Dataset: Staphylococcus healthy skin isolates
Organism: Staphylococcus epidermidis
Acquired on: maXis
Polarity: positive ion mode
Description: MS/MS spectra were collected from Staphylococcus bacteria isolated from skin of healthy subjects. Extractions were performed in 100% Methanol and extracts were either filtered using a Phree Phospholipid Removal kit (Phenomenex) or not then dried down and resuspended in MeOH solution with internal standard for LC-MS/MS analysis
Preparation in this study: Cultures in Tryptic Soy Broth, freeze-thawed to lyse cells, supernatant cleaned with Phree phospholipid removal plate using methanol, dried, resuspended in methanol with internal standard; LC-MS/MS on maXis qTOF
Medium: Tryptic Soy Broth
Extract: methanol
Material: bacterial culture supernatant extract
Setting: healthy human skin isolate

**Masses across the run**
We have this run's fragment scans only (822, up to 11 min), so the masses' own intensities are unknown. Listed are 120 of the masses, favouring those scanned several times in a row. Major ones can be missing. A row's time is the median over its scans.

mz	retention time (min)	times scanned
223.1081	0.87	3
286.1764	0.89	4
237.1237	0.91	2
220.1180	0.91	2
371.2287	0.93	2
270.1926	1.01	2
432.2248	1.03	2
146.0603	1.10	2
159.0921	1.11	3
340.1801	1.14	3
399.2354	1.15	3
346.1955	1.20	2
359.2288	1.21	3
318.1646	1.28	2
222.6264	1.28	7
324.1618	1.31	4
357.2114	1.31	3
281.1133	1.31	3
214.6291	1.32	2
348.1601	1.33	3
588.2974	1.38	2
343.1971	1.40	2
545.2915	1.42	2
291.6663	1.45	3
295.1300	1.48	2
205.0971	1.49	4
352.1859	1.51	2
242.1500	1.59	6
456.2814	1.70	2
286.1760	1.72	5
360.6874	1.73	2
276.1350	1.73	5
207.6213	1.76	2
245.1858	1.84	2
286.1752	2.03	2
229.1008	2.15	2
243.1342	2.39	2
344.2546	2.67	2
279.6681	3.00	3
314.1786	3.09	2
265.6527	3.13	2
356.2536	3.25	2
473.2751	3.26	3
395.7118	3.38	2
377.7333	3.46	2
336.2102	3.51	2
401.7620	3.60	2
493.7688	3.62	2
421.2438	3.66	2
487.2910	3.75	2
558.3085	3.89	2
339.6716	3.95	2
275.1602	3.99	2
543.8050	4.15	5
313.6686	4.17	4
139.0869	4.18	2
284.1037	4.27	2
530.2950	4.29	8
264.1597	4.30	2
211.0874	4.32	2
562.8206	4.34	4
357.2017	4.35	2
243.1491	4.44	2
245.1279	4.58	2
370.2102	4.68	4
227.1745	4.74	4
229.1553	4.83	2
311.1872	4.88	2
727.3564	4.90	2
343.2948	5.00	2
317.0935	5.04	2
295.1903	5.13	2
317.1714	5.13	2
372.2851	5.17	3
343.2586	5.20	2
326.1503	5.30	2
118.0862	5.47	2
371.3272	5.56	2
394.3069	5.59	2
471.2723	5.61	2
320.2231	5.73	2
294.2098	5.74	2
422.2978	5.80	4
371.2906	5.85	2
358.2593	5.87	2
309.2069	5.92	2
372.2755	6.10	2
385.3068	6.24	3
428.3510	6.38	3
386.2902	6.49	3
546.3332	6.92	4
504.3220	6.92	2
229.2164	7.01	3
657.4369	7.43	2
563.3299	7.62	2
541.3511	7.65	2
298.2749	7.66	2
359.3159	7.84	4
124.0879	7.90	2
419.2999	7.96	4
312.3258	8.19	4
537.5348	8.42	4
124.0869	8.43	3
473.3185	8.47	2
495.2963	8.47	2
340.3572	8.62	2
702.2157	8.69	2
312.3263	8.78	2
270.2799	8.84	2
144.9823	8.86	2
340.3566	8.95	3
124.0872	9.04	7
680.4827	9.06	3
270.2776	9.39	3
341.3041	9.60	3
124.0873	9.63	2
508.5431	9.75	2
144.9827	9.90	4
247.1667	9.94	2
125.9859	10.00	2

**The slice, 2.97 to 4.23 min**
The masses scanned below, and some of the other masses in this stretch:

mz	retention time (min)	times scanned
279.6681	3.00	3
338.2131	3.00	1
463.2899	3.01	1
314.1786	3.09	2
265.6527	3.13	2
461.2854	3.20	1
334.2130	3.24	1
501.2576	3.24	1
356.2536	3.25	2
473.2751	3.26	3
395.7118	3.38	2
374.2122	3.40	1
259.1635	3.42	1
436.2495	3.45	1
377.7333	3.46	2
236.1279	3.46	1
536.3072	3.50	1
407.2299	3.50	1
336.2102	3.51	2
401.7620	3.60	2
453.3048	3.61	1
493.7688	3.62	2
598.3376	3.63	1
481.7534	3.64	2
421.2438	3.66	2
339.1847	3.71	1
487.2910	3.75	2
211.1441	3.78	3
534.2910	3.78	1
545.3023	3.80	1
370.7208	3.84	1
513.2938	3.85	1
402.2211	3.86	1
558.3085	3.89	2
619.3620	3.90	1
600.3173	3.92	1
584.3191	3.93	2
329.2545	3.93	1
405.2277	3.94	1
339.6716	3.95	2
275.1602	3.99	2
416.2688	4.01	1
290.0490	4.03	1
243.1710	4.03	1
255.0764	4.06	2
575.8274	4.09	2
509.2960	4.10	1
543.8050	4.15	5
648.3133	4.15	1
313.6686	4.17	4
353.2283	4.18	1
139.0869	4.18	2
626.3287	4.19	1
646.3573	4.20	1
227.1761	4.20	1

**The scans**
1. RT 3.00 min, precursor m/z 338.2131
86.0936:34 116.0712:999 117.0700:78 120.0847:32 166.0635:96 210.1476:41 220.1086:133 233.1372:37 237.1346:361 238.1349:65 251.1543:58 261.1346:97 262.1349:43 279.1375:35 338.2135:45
Fragments with one fitting formula: 116.0712 C5H10NO2+. Tentative formulas, best first: C15H32NO7+, score 0.09. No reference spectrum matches.

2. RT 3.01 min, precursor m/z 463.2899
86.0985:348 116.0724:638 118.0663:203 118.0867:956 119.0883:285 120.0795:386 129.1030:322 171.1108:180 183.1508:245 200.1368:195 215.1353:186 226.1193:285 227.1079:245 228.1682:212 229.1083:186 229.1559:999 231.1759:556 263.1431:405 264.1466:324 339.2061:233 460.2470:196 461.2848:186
Tentative composition C22H40N4NaO5+. Another ion of the same compound would help confirm this.
Annotated peaks: 263.1431: C19H19O+; 231.1759: C16H23O+; 227.1079: C15H15O2+; 215.1353: C8H20N2NaO3+; 183.1508: C10H19N2O+; 129.1030: C6H13N2O+; 118.0867: C5H12NO2+; 118.0663: C8H8N+

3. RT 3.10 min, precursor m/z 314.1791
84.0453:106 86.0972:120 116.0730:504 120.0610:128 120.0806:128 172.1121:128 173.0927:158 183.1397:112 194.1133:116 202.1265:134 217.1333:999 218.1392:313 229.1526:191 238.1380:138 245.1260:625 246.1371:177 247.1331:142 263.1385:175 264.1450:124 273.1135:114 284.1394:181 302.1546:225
Fragments with one fitting formula: 86.0972 C5H12N+, 84.0453 C4H6NO+. No confident formula. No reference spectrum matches.

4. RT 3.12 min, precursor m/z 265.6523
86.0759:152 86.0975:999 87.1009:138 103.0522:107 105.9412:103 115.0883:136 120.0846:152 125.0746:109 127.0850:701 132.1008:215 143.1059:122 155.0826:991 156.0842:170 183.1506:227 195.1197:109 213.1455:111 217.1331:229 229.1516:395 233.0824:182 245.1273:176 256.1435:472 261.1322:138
No confident formula. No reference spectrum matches.

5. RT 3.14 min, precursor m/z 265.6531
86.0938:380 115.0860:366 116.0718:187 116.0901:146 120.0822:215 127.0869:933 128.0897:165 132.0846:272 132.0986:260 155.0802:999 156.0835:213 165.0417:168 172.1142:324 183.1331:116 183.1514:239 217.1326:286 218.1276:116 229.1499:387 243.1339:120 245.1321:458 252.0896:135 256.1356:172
No confident formula. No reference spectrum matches.

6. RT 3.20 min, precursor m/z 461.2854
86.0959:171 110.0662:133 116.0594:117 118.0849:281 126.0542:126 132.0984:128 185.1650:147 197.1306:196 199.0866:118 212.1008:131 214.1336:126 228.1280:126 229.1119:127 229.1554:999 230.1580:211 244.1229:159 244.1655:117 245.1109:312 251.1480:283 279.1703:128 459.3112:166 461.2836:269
Fragments with one fitting formula: 118.0849 C5H12NO2+, 86.0959 C5H12N+. No confident formula. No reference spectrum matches.

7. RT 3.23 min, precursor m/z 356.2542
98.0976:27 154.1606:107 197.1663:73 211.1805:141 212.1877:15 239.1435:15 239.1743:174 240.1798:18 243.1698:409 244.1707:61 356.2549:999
Ion C18H34N3O4+, likely [M+H]+ of C18H33N3O4; structure open. Class: Carboxylic acids and derivatives. This scan alone may not settle the call.
Annotated peaks: 356.2549: precursor; 243.1698: C12H23N2O3+ (C6H11NO lost); 239.1743: C13H23N2O2+ (C5H11NO2 lost); 211.1805: C12H23N2O+ (C6H11NO3 lost); 197.1663: C11H21N2O+ (C7H13NO3 lost); 154.1606: C10H20N+; 98.0976: C6H12N+

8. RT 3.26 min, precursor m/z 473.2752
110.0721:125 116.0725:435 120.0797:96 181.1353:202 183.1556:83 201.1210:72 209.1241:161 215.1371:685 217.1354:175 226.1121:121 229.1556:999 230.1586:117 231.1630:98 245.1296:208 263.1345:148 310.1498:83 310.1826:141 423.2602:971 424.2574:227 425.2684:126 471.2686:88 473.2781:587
Ion C25H37N4O5+, likely [M+H]+ of C25H36N4O5; structure open. Class: Polypeptides.
Annotated peaks: 473.2781: precursor; 423.2602: C21H35N4O5+ (C4H2 lost); 310.1826: C20H24NO2+ (C5H13N3O3 lost); 263.1345: C9H19N4O5+; 229.1556: C11H21N2O3+; 217.1354: C13H17N2O+; 215.1371: C10H19N2O3+; 209.1241: C6H17N4O4+; 201.1210: C9H17N2O3+; 181.1353: C10H17N2O+; 120.0797: C8H10N+; 110.0721: C5H8N3+
Chance of each structure for C25H36N4O5 [M+H]+: CCC(C)C(NC(=O)C1CCCN1C(=O)C(Cc1ccccc1)NC(=O)C1CCCN1)C(=O)O (in silico), p=0.06; CC(C)CC(NC(=O)C1CCCN1C(=O)C(Cc1ccccc1)NC(=O)C1CCCN1)C(=O)O (in silico), p=0.03; CCC(C)C(NC(=O)C1CCCN1C(=O)C1CCCN1C(=O)C(N)Cc1ccccc1)C(=O)O (in silico), p=0.03; none of these, p=0.88

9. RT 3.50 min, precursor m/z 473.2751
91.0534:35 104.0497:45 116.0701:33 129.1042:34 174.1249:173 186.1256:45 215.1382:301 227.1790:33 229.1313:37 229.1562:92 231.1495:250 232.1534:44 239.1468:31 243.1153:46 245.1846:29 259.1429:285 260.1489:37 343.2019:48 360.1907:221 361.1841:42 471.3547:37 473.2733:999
Tentative composition C25H37N4O5+.
Annotated peaks: 473.2733: precursor; 361.1841: C18H25N4O4+ (C7H12O lost); 360.1907: C19H26N3O4+ (C6H11NO lost); 343.2019: C20H27N2O3+ (C5H10N2O2 lost); 259.1429: C15H19N2O2+; 245.1846: C12H25N2O3+; 231.1495: C14H19N2O+; 227.1790: C17H23+; 215.1382: C10H19N2O3+; 116.0701: C5H10NO2+; 104.0497: C7H6N+; 91.0534: C7H7+

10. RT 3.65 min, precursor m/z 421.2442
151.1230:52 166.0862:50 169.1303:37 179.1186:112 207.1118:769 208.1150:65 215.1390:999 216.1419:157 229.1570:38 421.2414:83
Ion C21H33N4O5+, likely [M+H]+ of C21H32N4O5; structure open. Class: Carboxylic acids and derivatives. This scan alone may not settle the call.
Annotated peaks: 421.2414: precursor; 215.1390: C10H19N2O3+; 207.1118: C11H15N2O2+; 179.1186: C10H15N2O+; 166.0862: C9H12NO2+; 151.1230: C9H15N2+

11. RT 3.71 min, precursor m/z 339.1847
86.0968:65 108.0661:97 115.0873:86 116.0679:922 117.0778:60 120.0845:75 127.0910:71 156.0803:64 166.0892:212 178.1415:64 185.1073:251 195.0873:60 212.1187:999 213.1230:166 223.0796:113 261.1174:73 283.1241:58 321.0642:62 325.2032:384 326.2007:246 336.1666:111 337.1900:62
Fragments with one fitting formula: 115.0873 C5H11N2O+, 86.0968 C5H12N+. No confident formula. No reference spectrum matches.

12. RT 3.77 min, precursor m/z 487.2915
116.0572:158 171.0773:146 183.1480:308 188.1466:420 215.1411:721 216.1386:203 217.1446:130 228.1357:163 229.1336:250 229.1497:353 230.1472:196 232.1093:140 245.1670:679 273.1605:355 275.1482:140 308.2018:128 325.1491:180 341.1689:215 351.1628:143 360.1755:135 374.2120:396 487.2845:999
Ion C26H39N4O5+, likely [M+H]+ of C26H38N4O5; structure open. This scan alone may not settle the call.
Annotated peaks: 374.2120: C25H28NO2+; 351.1628: C16H23N4O5+ (C10H16 lost); 325.1491: C14H21N4O5+ (C12H18 lost); 308.2018: C21H26NO+ (C5H13N3O4 lost); 275.1482: C14H19N4O2+; 273.1605: C16H21N2O2+; 245.1670: C15H21N2O+; 230.1472: C10H20N3O3+; 229.1336: C14H17N2O+; 216.1386: C14H18NO+; 183.1480: C10H19N2O+; 171.0773: C7H11N2O3+

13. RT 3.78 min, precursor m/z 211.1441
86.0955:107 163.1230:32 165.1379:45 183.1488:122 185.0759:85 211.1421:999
Ion C11H19N2O2+, likely [M+H]+ of C11H18N2O2; structure open. Class: Carboxylic acids and derivatives.
Annotated peaks: 211.1421: precursor; 183.1488: C10H19N2O+ (CO lost); 165.1379: C10H17N2+ (CH2O2 lost); 163.1230: C10H15N2+ (CH4O2 lost); 86.0955: C5H12N+ (C6H7NO2 lost)
Chance of each structure for C11H18N2O2 [M+H]+: Cyclo(proline-leucine), CC(C)CC1NC(=O)C2CCCN2C1=O, p=0.34; none of these, p=0.66

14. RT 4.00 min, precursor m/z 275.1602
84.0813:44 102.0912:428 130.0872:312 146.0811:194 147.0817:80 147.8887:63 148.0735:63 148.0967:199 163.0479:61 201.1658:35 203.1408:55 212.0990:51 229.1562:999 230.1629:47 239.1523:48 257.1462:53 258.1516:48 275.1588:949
Ion C12H23N2O5+, likely [M+H]+ of C12H22N2O5; structure open. Class: Carboxylic acids and derivatives.
Annotated peaks: 275.1588: precursor; 257.1462: C12H21N2O4+ (H2O lost); 229.1562: C11H21N2O3+ (CH2O2 lost); 203.1408: C9H19N2O3+ (C3H4O2 lost); 148.0967: C6H14NO3+ (C6H9NO2 lost); 146.0811: C6H12NO3+ (C6H11NO2 lost); 130.0872: C6H12NO2+ (C6H11NO3 lost); 102.0912: C5H12NO+ (C7H11NO4 lost); 84.0813: C5H10N+ (C7H13NO5 lost)

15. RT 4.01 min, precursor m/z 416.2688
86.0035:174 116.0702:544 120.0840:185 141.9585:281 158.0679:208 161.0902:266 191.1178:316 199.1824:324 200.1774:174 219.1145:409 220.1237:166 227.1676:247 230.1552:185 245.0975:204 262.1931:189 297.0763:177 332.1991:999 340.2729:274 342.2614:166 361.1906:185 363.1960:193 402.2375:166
Fragments with one fitting formula: 161.0902 C6H13N2O3+, 116.0702 C5H10NO2+. No confident formula. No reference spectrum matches.

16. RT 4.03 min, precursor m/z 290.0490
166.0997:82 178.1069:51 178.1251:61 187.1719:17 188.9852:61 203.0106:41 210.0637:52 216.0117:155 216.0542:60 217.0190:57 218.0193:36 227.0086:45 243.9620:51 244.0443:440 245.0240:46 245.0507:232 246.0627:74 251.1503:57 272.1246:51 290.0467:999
Ion C14H12NO4S+, likely [M+H]+ of C14H11NO4S; structure open. This scan alone may not settle the call.
Annotated peaks: 290.0467: precursor; 245.0240: C13H9O3S+ (CH3NO lost); 244.0443: C13H10NO2S+ (CH2O2 lost); 216.0117: C11H6NO2S+ (C3H6O2 lost)

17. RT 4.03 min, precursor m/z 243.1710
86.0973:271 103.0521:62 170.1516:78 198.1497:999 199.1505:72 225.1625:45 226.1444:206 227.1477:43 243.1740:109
Ion C12H23N2O3+, likely [M+H]+ of C12H22N2O3; structure open.
Annotated peaks: 226.1444: C12H20NO3+ (NH3 lost); 198.1497: C11H20NO2+ (CH3NO lost); 86.0973: C5H12N+ (C7H11NO3 lost)

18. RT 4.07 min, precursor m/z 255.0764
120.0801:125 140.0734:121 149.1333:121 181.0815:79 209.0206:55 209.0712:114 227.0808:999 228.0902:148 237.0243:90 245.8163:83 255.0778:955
Ion C14H11N2O3+, likely [M+H]+ of C14H10N2O3; structure open.
Annotated peaks: 255.0778: precursor; 227.0808: C13H11N2O2+ (CO lost); 209.0712: C13H9N2O+ (CH2O2 lost)
Chance of each structure for C14H10N2O3 [M+H]+: 9H-Pyrido(3,4-b)indole-3-carboxylic acid, 1-acetyl-, CC(=O)c1nc(C(=O)O)cc2c1[nH]c1ccccc12, p=0.29; 5-methyl-4-oxo-1H-1,10-phenanthroline-2-carboxylic acid, Cc1cc2cccnc2c2[nH]c(C(=O)O)cc(=O)c12, p=0.04; none of these, p=0.67

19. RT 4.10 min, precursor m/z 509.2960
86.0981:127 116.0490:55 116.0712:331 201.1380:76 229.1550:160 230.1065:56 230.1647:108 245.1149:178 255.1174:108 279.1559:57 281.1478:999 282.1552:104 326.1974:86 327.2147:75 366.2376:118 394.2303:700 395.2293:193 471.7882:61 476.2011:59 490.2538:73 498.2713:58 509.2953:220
Fragments with one fitting formula: 116.0712 C5H10NO2+, 86.0981 C5H12N+. No confident formula. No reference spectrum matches.

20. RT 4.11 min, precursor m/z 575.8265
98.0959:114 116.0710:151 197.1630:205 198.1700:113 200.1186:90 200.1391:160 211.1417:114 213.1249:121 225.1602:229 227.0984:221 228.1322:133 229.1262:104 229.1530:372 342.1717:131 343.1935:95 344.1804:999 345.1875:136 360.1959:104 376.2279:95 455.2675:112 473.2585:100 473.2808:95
Fragments with one fitting formula: 116.0710 C5H10NO2+, 98.0959 C6H12N+. No confident formula. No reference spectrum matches.

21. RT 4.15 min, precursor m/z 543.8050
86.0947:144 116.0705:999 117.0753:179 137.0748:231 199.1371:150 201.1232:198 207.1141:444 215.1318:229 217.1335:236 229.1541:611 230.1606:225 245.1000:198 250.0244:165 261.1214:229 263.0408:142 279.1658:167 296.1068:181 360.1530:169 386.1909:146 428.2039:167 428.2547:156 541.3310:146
Fragments with one fitting formula: 116.0705 C5H10NO2+, 86.0947 C5H12N+. No confident formula. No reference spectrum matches.

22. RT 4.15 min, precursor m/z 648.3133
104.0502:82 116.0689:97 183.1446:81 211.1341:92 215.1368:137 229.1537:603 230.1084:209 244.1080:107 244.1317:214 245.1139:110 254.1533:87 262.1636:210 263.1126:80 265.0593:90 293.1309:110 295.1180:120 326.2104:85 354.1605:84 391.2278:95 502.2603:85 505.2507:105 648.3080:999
Ion C31H43N7NaO7+, likely [M+Na]+ of C31H43N7O7; structure open. Another ion of the same compound would help confirm this.
Annotated peaks: 648.3080: precursor; 211.1341: C12H19O3+; 104.0502: C7H6N+

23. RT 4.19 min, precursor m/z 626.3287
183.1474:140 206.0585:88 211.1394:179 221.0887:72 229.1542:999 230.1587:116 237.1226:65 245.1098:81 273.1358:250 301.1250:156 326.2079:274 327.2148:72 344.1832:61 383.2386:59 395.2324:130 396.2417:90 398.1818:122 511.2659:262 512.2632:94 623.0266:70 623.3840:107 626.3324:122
Appears at about the same time as scan 22, and the two masses fit one molecule, C31H43N7O7, as [M+Na]+ there and [M+H]+ here. The ion is then C31H44N7O7+.
Annotated peaks: 626.3324: precursor; 237.1226: C12H17N2O3+; 229.1542: C11H21N2O3+; 221.0887: C6H13N4O5+; 211.1394: C6H19N4O4+; 206.0585: C14H8NO+

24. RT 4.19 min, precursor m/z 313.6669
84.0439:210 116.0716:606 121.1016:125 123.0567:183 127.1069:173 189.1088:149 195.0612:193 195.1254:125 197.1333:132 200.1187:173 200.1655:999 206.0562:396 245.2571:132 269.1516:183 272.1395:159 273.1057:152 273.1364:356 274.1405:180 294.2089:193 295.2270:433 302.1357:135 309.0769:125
No confident formula. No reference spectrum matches.

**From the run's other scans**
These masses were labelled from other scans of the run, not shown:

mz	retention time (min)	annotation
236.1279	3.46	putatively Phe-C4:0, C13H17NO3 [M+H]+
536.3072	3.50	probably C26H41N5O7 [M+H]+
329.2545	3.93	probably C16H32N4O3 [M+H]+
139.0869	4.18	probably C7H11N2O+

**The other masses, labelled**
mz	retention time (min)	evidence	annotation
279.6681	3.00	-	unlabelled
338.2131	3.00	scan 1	unlabelled
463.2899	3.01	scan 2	tentatively C22H40N4NaO5+
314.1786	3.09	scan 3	unlabelled
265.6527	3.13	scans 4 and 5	unlabelled
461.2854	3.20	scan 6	unlabelled
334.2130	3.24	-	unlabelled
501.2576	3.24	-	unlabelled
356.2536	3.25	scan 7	probably C18H33N3O4 [M+H]+
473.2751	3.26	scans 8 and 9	probably C25H36N4O5 [M+H]+
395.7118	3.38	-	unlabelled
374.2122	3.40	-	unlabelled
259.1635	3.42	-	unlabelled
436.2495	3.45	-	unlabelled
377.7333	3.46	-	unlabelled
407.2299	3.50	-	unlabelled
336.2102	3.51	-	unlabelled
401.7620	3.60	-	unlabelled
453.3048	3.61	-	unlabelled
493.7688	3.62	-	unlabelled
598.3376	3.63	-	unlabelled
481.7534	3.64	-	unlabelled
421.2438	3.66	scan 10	probably C21H32N4O5 [M+H]+
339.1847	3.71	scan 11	unlabelled
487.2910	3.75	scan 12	probably C26H38N4O5 [M+H]+
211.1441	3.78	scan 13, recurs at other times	probably C11H18N2O2 [M+H]+ (perhaps background, or a peak's tail)
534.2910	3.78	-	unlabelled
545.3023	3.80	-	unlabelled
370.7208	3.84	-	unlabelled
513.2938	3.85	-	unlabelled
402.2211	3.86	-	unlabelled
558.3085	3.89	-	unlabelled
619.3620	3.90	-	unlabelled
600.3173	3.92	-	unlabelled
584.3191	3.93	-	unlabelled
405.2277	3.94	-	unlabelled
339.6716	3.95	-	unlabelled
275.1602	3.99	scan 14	probably C12H22N2O5 [M+H]+
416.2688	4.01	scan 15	unlabelled
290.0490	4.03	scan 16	probably C14H11NO4S [M+H]+
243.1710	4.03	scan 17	probably C12H22N2O3 [M+H]+
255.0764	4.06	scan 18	probably C14H10N2O3 [M+H]+
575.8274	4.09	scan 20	unlabelled
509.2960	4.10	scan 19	unlabelled
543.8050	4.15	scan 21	unlabelled
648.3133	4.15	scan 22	probably C31H43N7O7 [M+Na]+
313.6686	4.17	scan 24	unlabelled
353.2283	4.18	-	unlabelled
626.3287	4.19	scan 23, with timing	probably [M+H]+ of the molecule that gives 648.3133 (C31H43N7O7)
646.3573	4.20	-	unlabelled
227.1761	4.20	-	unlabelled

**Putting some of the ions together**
- At 4.15 min, 2 masses probably come from one molecule, C31H43N7O7: 648.3133 [M+Na]+ and 626.3287 [M+H]+.